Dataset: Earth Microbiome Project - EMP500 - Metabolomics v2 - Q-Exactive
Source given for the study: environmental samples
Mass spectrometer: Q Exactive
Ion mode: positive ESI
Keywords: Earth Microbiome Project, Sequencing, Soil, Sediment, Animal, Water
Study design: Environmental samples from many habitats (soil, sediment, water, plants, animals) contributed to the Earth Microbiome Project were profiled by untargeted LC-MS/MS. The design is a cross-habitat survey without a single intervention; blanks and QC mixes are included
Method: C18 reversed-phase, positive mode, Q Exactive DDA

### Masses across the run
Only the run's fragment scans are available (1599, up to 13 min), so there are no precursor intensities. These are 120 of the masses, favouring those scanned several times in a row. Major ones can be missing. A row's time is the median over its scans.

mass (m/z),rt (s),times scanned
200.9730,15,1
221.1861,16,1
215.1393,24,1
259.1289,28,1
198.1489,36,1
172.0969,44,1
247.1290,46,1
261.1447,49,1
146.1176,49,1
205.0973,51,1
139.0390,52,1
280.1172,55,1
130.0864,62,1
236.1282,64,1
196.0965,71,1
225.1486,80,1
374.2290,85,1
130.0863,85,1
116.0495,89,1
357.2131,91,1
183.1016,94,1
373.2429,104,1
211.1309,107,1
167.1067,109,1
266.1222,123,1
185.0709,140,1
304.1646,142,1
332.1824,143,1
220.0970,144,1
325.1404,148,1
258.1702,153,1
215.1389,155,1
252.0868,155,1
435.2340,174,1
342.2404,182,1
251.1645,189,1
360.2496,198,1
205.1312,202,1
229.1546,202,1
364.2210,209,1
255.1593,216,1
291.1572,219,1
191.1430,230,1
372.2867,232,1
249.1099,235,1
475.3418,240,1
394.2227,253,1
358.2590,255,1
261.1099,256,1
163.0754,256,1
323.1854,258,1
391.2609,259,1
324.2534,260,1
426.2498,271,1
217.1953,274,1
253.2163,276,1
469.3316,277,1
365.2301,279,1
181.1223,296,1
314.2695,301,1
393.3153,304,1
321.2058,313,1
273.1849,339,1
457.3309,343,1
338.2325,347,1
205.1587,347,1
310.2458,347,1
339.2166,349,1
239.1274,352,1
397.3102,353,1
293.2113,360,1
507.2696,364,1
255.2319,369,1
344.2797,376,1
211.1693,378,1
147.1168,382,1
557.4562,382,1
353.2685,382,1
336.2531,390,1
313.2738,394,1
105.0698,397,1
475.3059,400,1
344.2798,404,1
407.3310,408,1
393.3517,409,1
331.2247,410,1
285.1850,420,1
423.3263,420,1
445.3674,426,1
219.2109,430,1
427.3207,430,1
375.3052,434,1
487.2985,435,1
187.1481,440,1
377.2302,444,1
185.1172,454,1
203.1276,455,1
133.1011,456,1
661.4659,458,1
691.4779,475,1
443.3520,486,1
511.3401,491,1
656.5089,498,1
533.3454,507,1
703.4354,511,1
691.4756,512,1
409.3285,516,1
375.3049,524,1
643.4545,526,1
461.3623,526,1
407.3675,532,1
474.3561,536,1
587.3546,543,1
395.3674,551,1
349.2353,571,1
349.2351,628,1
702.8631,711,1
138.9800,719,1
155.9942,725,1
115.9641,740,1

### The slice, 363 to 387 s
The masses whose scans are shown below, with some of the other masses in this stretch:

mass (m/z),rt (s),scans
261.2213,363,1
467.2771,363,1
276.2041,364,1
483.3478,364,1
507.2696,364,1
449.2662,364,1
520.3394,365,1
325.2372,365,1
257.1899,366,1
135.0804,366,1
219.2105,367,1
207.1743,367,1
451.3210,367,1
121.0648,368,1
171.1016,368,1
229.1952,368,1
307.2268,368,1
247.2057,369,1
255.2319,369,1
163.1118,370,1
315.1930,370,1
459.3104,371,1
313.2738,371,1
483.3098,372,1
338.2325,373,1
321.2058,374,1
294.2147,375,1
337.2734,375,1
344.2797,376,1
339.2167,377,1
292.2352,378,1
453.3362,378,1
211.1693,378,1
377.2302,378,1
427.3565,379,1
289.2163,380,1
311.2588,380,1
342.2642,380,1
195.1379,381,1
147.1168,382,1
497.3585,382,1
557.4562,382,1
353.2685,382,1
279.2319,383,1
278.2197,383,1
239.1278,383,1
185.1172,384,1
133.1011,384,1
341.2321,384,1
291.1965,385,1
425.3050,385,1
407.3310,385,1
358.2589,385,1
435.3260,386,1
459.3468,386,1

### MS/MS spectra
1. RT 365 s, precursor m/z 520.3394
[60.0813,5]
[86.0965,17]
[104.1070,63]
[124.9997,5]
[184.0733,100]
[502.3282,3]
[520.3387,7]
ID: [M+H]+ of LPC 18:2, C26H50NO7P (rule-based lipid annotation). The chain is known only by its carbons and double bonds.
Annotated peaks: 520.3387: C26H51NO7P+ precursor; 184.0733: C5H15NO4P+; 124.9997: C2H6O4P+; 104.1070: C5H14NO+; 86.0965: C5H12N+; 60.0813: C3H10N+

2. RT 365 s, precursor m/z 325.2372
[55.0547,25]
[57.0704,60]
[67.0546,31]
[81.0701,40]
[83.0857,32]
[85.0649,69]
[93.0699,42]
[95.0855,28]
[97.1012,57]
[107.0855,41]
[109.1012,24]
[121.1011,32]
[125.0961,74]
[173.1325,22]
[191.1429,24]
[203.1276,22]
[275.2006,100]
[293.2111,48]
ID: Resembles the [M+H-H2O]+ spectrum of FA 18:2;O3 (m/z 311.2217); the precursor differs by +CH2. That gives C19H33O4+. The link is tentative.
Annotated peaks: 293.2111: C18H29O3+ (loss of CH4O); 275.2006: C18H27O2+; 191.1429: C13H19O+; 173.1325: C13H17+; 125.0961: C8H13O+; 109.1012: C8H13+; 107.0855: C8H11+; 97.1012: C7H13+; 95.0855: C7H11+; 93.0699: C7H9+; 83.0857: C6H11+; 81.0701: C6H9+; 67.0546: C5H7+; 55.0547: C4H7+

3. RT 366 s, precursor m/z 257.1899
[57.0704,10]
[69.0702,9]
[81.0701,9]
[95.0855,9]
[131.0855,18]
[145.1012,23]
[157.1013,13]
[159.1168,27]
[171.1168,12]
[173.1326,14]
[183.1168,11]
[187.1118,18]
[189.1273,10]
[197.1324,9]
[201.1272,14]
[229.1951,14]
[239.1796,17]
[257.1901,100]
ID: Composition C18H25O+; not identified further.
Annotated peaks: 257.1901: C18H25O+ precursor; 239.1796: C18H23+ (loss of H2O); 229.1951: C17H25+ (loss of CO); 201.1272: C14H17O+ (loss of C4H8); 197.1324: C15H17+ (loss of C3H8O); 189.1273: C13H17O+ (loss of C5H8); 187.1118: C13H15O+ (loss of C5H10); 183.1168: C14H15+ (loss of C4H10O); 173.1326: C13H17+ (loss of C5H8O); 171.1168: C13H15+ (loss of C5H10O); 159.1168: C12H15+ (loss of C6H10O); 157.1013: C12H13+; 95.0855: C7H11+; 81.0701: C6H9+; 69.0702: C5H9+; 57.0704: C4H9+

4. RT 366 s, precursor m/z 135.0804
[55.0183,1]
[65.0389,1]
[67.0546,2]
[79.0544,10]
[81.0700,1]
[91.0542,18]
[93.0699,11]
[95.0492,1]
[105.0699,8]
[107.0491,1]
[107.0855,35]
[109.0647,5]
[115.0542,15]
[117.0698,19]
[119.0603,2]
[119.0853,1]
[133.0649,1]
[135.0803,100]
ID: Composition C9H11O+; not identified further.
Annotated peaks: 135.0803: C9H11O+ precursor; 117.0698: C9H9+ (loss of H2O); 109.0647: C7H9O+ (loss of C2H2); 107.0855: C8H11+ (loss of CO); 107.0491: C7H7O+ (loss of C2H4); 105.0699: C8H9+ (loss of CH2O); 93.0699: C7H9+ (loss of C2H2O); 91.0542: C7H7+ (loss of C2H4O); 79.0544: C6H7+ (loss of C3H4O); 67.0546: C5H7+ (loss of C4H4O)

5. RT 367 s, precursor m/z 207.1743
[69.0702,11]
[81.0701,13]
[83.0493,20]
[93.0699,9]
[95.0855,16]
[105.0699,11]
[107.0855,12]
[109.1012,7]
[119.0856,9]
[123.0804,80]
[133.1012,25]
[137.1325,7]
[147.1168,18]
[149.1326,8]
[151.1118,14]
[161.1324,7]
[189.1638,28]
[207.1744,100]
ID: Composition C14H23O+; not identified further.
Annotated peaks: 207.1744: C14H23O+ precursor; 189.1638: C14H21+ (loss of H2O); 161.1324: C12H17+ (loss of C2H6O); 151.1118: C10H15O+ (loss of C4H8); 149.1326: C11H17+ (loss of C3H6O); 137.1325: C10H17+ (loss of C4H6O); 123.0804: C8H11O+ (loss of C6H12); 119.0856: C9H11+ (loss of C5H12O); 109.1012: C8H13+ (loss of C6H10O); 107.0855: C8H11+; 105.0699: C8H9+; 95.0855: C7H11+; 93.0699: C7H9+; 83.0493: C5H7O+; 81.0701: C6H9+; 69.0702: C5H9+

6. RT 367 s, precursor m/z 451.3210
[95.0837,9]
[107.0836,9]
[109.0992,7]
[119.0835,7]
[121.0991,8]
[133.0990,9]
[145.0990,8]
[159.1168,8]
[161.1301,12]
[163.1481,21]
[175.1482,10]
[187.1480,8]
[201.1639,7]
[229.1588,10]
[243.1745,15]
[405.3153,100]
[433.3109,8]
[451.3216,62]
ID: Tentative: Dysolenticin B (C30H42O3, [M+H]+), CC(C)=CC1C=C(C2CCC3(C)C4=CCC5C(C)(C)C(=O)CCC5(C)C4CCC23C)C(=O)O1, or a close isomer. (Prenol lipids).
Annotated peaks: 451.3216: C30H43O3+ precursor; 433.3109: C30H41O2+ (loss of H2O); 405.3153: C29H41O+ (loss of CH2O2); 229.1588: C16H21O+; 201.1639: C15H21+; 187.1480: C14H19+; 175.1482: C13H19+; 163.1481: C12H19+; 159.1168: C12H15+

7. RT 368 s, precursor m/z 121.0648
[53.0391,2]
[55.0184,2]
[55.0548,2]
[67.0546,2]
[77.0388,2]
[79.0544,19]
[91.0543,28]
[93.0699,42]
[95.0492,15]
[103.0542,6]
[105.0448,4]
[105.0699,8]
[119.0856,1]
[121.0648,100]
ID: Composition C8H9O+; not identified further. Class: Benzene and substituted derivatives.
Annotated peaks: 121.0648: C8H9O+ precursor; 103.0542: C8H7+ (loss of H2O); 95.0492: C6H7O+ (loss of C2H2); 93.0699: C7H9+ (loss of CO); 91.0543: C7H7+ (loss of CH2O); 79.0544: C6H7+ (loss of C2H2O); 67.0546: C5H7+ (loss of C3H2O); 55.0548: C4H7+ (loss of C4H2O); 55.0184: C3H3O+ (loss of C5H6); 53.0391: C4H5+ (loss of C4H4O)

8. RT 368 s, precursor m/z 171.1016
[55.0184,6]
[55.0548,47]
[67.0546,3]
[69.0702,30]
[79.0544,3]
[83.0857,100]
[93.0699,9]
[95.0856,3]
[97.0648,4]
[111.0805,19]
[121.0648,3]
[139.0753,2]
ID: Composition C9H15O3+; not identified further.
Annotated peaks: 111.0805: C7H11O+ (loss of C2H4O2); 93.0699: C7H9+ (loss of C2H6O3); 83.0857: C6H11+ (loss of C3H4O3); 69.0702: C5H9+; 55.0548: C4H7+; 55.0184: C3H3O+

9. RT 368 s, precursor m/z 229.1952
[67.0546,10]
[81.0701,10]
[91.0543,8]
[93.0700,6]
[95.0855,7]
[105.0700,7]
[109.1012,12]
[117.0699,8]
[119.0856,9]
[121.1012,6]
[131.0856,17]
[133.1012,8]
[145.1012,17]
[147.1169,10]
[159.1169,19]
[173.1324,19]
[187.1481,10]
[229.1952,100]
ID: Composition C17H25+; not identified further.
Annotated peaks: 229.1952: C17H25+ precursor; 187.1481: C14H19+ (loss of C3H6); 173.1324: C13H17+ (loss of C4H8); 159.1169: C12H15+ (loss of C5H10); 119.0856: C9H11+; 117.0699: C9H9+; 109.1012: C8H13+; 105.0700: C8H9+; 95.0855: C7H11+; 93.0700: C7H9+; 91.0543: C7H7+; 81.0701: C6H9+; 67.0546: C5H7+

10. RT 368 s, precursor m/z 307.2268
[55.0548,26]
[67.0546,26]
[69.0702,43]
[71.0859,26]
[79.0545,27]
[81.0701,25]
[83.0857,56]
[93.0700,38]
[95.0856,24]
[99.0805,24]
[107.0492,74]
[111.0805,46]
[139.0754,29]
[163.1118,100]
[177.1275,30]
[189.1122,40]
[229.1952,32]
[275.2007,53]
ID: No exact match. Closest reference: FA 18:2;O3 ([M+H-2H2O]+ 293.2111), shifted by +14.0157 (+CH2). Ion formula C19H31O3+. The link is tentative.
Annotated peaks: 275.2007: C18H27O2+ (loss of CH4O); 229.1952: C17H25+ (loss of C2H6O3); 177.1275: C12H17O+; 163.1118: C11H15O+; 111.0805: C7H11O+; 107.0492: C7H7O+; 95.0856: C7H11+; 93.0700: C7H9+; 83.0857: C6H11+; 81.0701: C6H9+; 79.0545: C6H7+; 69.0702: C5H9+; 67.0546: C5H7+; 55.0548: C4H7+

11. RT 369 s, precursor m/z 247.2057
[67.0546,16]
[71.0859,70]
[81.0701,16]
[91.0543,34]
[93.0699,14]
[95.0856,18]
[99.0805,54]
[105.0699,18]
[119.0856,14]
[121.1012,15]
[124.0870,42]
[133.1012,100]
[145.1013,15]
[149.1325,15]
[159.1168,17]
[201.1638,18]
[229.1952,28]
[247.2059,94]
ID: Composition C17H27O+; not identified further.
Annotated peaks: 247.2059: C17H27O+ precursor; 229.1952: C17H25+ (loss of H2O); 201.1638: C15H21+ (loss of C2H6O); 159.1168: C12H15+ (loss of C5H12O); 149.1325: C11H17+ (loss of C6H10O); 119.0856: C9H11+; 105.0699: C8H9+; 99.0805: C6H11O+; 95.0856: C7H11+; 93.0699: C7H9+; 91.0543: C7H7+; 81.0701: C6H9+; 71.0859: C5H11+; 67.0546: C5H7+

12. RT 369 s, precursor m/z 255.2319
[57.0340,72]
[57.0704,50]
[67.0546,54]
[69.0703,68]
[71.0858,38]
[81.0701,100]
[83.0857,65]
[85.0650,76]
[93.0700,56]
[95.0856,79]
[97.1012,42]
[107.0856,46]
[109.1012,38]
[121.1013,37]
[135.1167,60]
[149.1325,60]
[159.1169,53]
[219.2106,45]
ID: Composition C16H31O2+; not identified further.
Annotated peaks: 219.2106: C16H27+ (loss of 2 H2O); 109.1012: C8H13+; 107.0856: C8H11+; 97.1012: C7H13+; 95.0856: C7H11+; 93.0700: C7H9+; 85.0650: C5H9O+; 83.0857: C6H11+; 81.0701: C6H9+; 71.0858: C5H11+; 69.0703: C5H9+; 67.0546: C5H7+; 57.0704: C4H9+; 57.0340: C3H5O+

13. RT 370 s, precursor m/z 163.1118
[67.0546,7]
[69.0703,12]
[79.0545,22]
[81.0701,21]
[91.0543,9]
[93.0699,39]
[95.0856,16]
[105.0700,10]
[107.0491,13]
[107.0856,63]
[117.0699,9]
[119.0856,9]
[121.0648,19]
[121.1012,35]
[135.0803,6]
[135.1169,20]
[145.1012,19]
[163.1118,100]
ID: Composition C11H15O+; not identified further.
Annotated peaks: 163.1118: C11H15O+ precursor; 135.0803: C9H11O+ (loss of C2H4); 121.0648: C8H9O+ (loss of C3H6); 119.0856: C9H11+ (loss of C2H4O); 117.0699: C9H9+ (loss of C2H6O); 107.0856: C8H11+ (loss of C3H4O); 107.0491: C7H7O+ (loss of C4H8); 105.0700: C8H9+ (loss of C3H6O); 95.0856: C7H11+ (loss of C4H4O); 93.0699: C7H9+ (loss of C4H6O); 91.0543: C7H7+ (loss of C4H8O); 81.0701: C6H9+ (loss of C5H6O); 79.0545: C6H7+ (loss of C5H8O); 69.0703: C5H9+ (loss of C6H6O); 67.0546: C5H7+ (loss of C6H8O)

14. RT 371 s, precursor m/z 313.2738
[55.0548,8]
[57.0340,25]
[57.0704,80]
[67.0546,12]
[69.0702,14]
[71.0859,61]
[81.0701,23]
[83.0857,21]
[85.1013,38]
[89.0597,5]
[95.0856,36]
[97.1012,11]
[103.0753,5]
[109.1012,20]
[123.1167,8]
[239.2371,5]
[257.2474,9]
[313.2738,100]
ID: Composition C19H37O3+; not identified further. Class: Glycerolipids.
Annotated peaks: 313.2738: C19H37O3+ precursor; 257.2474: C16H33O2+ (loss of C3H4O); 239.2371: C16H31O+ (loss of C3H6O2); 123.1167: C9H15+; 109.1012: C8H13+; 103.0753: C5H11O2+; 97.1012: C7H13+; 95.0856: C7H11+; 85.1013: C6H13+; 83.0857: C6H11+; 81.0701: C6H9+; 71.0859: C5H11+; 69.0702: C5H9+; 67.0546: C5H7+; 57.0704: C4H9+; 57.0340: C3H5O+; 55.0548: C4H7+

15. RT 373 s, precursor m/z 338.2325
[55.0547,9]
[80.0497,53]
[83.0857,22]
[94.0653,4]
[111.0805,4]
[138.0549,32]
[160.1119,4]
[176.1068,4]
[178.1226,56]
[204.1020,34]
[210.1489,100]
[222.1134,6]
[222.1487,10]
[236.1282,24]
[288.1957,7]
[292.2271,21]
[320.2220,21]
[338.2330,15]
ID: Likely formula C19H31NO4 ([M+H]+, ion C19H32NO4+).
Annotated peaks: 338.2330: C19H32NO4+ precursor; 320.2220: C19H30NO3+ (loss of H2O); 292.2271: C18H30NO2+ (loss of CH2O2); 288.1957: C18H26NO2+; 236.1282: C13H18NO3+; 222.1487: C13H20NO2+; 222.1134: C12H16NO3+; 210.1489: C12H20NO2+; 178.1226: C11H16NO+; 176.1068: C11H14NO+; 160.1119: C11H14N+; 138.0549: C7H8NO2+; 111.0805: C7H11O+; 94.0653: C6H8N+; 83.0857: C6H11+; 80.0497: C5H6N+; 55.0547: C4H7+

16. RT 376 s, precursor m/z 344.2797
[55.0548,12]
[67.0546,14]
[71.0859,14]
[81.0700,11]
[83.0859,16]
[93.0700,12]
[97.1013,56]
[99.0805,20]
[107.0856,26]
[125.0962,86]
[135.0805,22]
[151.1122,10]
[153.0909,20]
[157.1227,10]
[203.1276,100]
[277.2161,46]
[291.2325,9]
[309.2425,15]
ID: Composition C19H38NO4+; not identified further. Class: Fatty Acyls.
Annotated peaks: 309.2425: C19H33O3+ (loss of H2O + NH3); 291.2325: C19H31O2+ (loss of 2 H2O + NH3); 277.2161: C18H29O2+; 203.1276: C10H19O4+; 157.1227: C9H17O2+; 153.0909: C9H13O2+; 151.1122: C10H15O+; 135.0805: C9H11O+; 125.0962: C8H13O+; 107.0856: C8H11+; 99.0805: C6H11O+; 97.1013: C7H13+; 93.0700: C7H9+; 83.0859: C6H11+; 81.0700: C6H9+; 71.0859: C5H11+; 67.0546: C5H7+; 55.0548: C4H7+

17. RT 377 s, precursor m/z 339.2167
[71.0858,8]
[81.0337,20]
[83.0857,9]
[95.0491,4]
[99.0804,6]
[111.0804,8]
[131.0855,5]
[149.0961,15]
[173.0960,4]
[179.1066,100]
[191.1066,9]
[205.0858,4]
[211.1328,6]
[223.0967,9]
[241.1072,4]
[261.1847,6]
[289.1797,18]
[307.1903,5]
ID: Composition C19H31O5+; not identified further.
Annotated peaks: 307.1903: C18H27O4+ (loss of CH4O); 289.1797: C18H25O3+; 261.1847: C17H25O2+ (loss of C2H6O3); 241.1072: C12H17O5+ (loss of C7H14); 223.0967: C12H15O4+; 211.1328: C12H19O3+; 191.1066: C12H15O2+; 179.1066: C11H15O2+; 173.0960: C12H13O+; 149.0961: C10H13O+; 111.0804: C7H11O+; 99.0804: C6H11O+; 95.0491: C6H7O+; 83.0857: C6H11+; 81.0337: C5H5O+; 71.0858: C5H11+

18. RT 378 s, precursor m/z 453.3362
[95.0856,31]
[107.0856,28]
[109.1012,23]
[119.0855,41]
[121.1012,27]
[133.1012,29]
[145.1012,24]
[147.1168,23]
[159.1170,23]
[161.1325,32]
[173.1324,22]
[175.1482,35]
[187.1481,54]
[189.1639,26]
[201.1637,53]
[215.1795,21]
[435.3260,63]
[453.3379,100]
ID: Composition C30H45O3+; not identified further. Class: Prenol lipids.
Annotated peaks: 453.3379: C30H45O3+ precursor; 435.3260: C30H43O2+ (loss of H2O); 215.1795: C16H23+; 201.1637: C15H21+; 189.1639: C14H21+; 187.1481: C14H19+; 175.1482: C13H19+; 173.1324: C13H17+; 161.1325: C12H17+; 159.1170: C12H15+; 119.0855: C9H11+; 109.1012: C8H13+; 107.0856: C8H11+; 95.0856: C7H11+

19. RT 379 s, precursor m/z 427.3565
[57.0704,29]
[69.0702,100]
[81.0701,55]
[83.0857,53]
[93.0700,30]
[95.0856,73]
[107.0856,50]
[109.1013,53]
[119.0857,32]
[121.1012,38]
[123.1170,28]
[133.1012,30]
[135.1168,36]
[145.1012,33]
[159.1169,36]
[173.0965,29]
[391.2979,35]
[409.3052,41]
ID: Likely formula C29H46O2 ([M+H]+, ion C29H47O2+). Class: Steroids and steroid derivatives.
Annotated peaks: 173.0965: C12H13O+; 159.1169: C12H15+; 123.1170: C9H15+; 119.0857: C9H11+; 109.1013: C8H13+; 107.0856: C8H11+; 95.0856: C7H11+; 93.0700: C7H9+; 83.0857: C6H11+; 81.0701: C6H9+; 69.0702: C5H9+; 57.0704: C4H9+

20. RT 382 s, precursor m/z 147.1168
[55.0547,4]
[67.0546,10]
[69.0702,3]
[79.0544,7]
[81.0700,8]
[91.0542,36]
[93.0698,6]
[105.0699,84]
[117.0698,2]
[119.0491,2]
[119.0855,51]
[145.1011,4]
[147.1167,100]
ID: Composition C11H15+; not identified further.
Annotated peaks: 119.0855: C9H11+ (loss of C2H4); 105.0699: C8H9+ (loss of C3H6); 93.0698: C7H9+ (loss of C4H6); 91.0542: C7H7+ (loss of C4H8); 81.0700: C6H9+ (loss of C5H6); 79.0544: C6H7+ (loss of C5H8); 67.0546: C5H7+ (loss of C6H8); 55.0547: C4H7+ (loss of C7H8)

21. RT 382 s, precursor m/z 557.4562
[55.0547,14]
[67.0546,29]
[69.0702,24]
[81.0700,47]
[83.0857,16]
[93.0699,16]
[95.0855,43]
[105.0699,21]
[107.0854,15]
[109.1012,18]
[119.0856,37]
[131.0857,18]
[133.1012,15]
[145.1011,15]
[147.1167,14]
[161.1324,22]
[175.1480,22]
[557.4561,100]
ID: Composition C36H61O4+; not identified further. Class: Fatty Acyls.
Annotated peaks: 557.4561: C36H61O4+ precursor; 175.1480: C13H19+; 161.1324: C12H17+; 119.0856: C9H11+; 109.1012: C8H13+; 107.0854: C8H11+; 105.0699: C8H9+; 95.0855: C7H11+; 93.0699: C7H9+; 83.0857: C6H11+; 81.0700: C6H9+; 69.0702: C5H9+; 67.0546: C5H7+; 55.0547: C4H7+

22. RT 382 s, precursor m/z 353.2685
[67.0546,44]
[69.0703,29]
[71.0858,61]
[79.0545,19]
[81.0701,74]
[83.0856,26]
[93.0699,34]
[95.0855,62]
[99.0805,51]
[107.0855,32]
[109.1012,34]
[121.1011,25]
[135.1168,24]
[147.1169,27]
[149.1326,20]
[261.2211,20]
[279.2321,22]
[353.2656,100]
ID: Level 3: C21H36O4 | [M+H]+ | MG 18:3 or isomer. Double-bond position and branching are not determined. Class: monoacylglycerol.
Annotated peaks: 353.2656: C21H37O4+ precursor; 261.2211: C18H29O+ (loss of C3H8O3); 149.1326: C11H17+; 109.1012: C8H13+; 107.0855: C8H11+; 99.0805: C6H11O+; 95.0855: C7H11+; 93.0699: C7H9+; 83.0856: C6H11+; 81.0701: C6H9+; 79.0545: C6H7+; 69.0703: C5H9+; 67.0546: C5H7+

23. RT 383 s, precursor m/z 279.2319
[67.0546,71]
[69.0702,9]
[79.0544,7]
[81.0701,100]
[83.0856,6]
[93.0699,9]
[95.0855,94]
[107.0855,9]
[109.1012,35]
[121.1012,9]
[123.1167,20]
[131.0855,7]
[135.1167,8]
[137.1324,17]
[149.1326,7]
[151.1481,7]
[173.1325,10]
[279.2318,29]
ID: Composition C18H31O2+; not identified further. Class: Fatty Acyls.
Annotated peaks: 279.2318: C18H31O2+ precursor; 151.1481: C11H19+; 149.1326: C11H17+; 137.1324: C10H17+; 123.1167: C9H15+; 109.1012: C8H13+; 107.0855: C8H11+; 95.0855: C7H11+; 93.0699: C7H9+; 83.0856: C6H11+; 81.0701: C6H9+; 79.0544: C6H7+; 69.0702: C5H9+; 67.0546: C5H7+

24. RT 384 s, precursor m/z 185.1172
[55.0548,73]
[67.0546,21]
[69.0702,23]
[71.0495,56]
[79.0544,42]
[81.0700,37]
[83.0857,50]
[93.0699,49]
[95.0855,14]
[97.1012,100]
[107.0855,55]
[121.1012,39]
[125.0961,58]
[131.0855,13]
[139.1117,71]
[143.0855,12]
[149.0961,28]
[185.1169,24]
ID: Composition C10H17O3+; not identified further.
Candidates for C10H18O4 [M+H-H2O]+, with the chance of each: COC(=O)CCCCCCCC(=O)O (21%); Sebacic acid, O=C(O)CCCCCCCCC(=O)O (4%); not listed (75%)
Annotated peaks: 185.1169: C10H17O3+ precursor; 149.0961: C10H13O+ (loss of 2 H2O); 139.1117: C9H15O+ (loss of CH2O2); 125.0961: C8H13O+ (loss of C2H4O2); 107.0855: C8H11+ (loss of C2H6O3); 97.1012: C7H13+ (loss of C3H4O3); 95.0855: C7H11+ (loss of C3H6O3); 93.0699: C7H9+ (loss of C3H8O3); 83.0857: C6H11+; 81.0700: C6H9+; 79.0544: C6H7+; 71.0495: C4H7O+; 69.0702: C5H9+; 67.0546: C5H7+; 55.0548: C4H7+

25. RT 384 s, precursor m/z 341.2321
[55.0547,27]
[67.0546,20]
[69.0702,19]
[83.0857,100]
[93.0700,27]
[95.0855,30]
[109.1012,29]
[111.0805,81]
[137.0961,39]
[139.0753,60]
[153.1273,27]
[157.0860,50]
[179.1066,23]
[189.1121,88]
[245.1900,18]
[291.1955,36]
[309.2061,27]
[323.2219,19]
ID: Composition C19H33O5+; not identified further.
Annotated peaks: 323.2219: C19H31O4+ (loss of H2O); 309.2061: C18H29O4+ (loss of CH4O); 291.1955: C18H27O3+; 245.1900: C17H25O+; 189.1121: C9H17O4+; 179.1066: C11H15O2+; 157.0860: C8H13O3+; 153.1273: C10H17O+; 139.0753: C8H11O2+; 137.0961: C9H13O+; 111.0805: C7H11O+; 109.1012: C8H13+; 95.0855: C7H11+; 93.0700: C7H9+; 83.0857: C6H11+; 69.0702: C5H9+; 67.0546: C5H7+; 55.0547: C4H7+

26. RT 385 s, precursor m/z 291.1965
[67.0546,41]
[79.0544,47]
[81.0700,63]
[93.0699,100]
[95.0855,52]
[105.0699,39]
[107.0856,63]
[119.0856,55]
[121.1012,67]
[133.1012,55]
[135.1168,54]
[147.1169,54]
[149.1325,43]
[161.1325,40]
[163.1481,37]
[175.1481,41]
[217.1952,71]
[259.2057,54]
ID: Composition C18H27O3+; not identified further.
Annotated peaks: 217.1952: C16H25+ (loss of C2H2O3); 175.1481: C13H19+; 163.1481: C12H19+; 161.1325: C12H17+; 149.1325: C11H17+; 119.0856: C9H11+; 107.0856: C8H11+; 105.0699: C8H9+; 95.0855: C7H11+; 93.0699: C7H9+; 81.0700: C6H9+; 79.0544: C6H7+; 67.0546: C5H7+

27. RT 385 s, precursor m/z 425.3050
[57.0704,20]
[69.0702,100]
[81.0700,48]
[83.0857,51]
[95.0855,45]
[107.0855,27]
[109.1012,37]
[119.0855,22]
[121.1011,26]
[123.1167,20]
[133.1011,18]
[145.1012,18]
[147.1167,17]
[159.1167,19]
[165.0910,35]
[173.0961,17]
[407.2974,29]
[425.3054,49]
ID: Composition C28H41O3+; not identified further.
Annotated peaks: 425.3054: C28H41O3+ precursor; 173.0961: C12H13O+; 165.0910: C10H13O2+; 159.1167: C12H15+; 123.1167: C9H15+; 119.0855: C9H11+; 109.1012: C8H13+; 107.0855: C8H11+; 95.0855: C7H11+; 83.0857: C6H11+; 81.0700: C6H9+; 69.0702: C5H9+; 57.0704: C4H9+

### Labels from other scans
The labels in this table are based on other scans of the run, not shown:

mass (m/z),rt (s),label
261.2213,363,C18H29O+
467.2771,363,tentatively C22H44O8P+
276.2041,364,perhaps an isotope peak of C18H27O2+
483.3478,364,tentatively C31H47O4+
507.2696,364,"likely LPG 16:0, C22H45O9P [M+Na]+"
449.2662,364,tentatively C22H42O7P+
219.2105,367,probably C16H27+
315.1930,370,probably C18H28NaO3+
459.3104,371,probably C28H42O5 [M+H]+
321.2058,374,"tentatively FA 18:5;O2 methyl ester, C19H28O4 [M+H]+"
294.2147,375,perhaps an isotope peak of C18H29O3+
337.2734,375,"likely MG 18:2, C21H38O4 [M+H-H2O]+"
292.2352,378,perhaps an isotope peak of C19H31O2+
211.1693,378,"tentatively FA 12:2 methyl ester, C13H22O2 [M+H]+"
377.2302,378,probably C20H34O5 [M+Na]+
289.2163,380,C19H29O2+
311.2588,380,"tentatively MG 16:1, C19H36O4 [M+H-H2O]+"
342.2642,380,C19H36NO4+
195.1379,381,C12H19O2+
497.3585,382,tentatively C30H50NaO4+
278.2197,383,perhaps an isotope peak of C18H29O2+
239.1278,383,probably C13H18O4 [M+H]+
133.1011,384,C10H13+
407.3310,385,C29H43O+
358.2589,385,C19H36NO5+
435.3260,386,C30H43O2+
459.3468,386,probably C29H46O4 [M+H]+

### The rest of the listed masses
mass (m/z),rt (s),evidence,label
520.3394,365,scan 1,"LPC 18:2, C26H50NO7P [M+H]+"
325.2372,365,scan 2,C19H33O4+
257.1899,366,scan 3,C18H25O+
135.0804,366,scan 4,C9H11O+
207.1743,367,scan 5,C14H23O+
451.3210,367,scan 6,"tentatively Dysolenticin B or an isomer, C30H42O3 [M+H]+"
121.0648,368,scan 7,C8H9O+
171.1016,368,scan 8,C9H15O3+
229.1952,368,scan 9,C17H25+
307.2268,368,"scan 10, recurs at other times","C19H31O3+ (perhaps background, or a peak's tail)"
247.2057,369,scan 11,C17H27O+
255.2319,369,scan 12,C16H31O2+
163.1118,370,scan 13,C11H15O+
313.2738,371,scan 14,C19H37O3+
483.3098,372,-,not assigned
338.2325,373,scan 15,probably C19H31NO4 [M+H]+
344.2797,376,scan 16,C19H38NO4+
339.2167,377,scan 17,C19H31O5+
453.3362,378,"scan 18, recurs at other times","C30H45O3+ (perhaps background, or a peak's tail)"
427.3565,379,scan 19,probably C29H46O2 [M+H]+
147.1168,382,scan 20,C11H15+
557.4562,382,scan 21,C36H61O4+
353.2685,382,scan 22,"tentatively MG 18:3 or an isomer, C21H36O4 [M+H]+"
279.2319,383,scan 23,C18H31O2+
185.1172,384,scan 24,C10H17O3+
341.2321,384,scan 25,C19H33O5+
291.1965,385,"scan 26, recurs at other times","C18H27O3+ (perhaps background, or a peak's tail)"
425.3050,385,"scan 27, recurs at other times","C28H41O3+ (perhaps background, or a peak's tail)"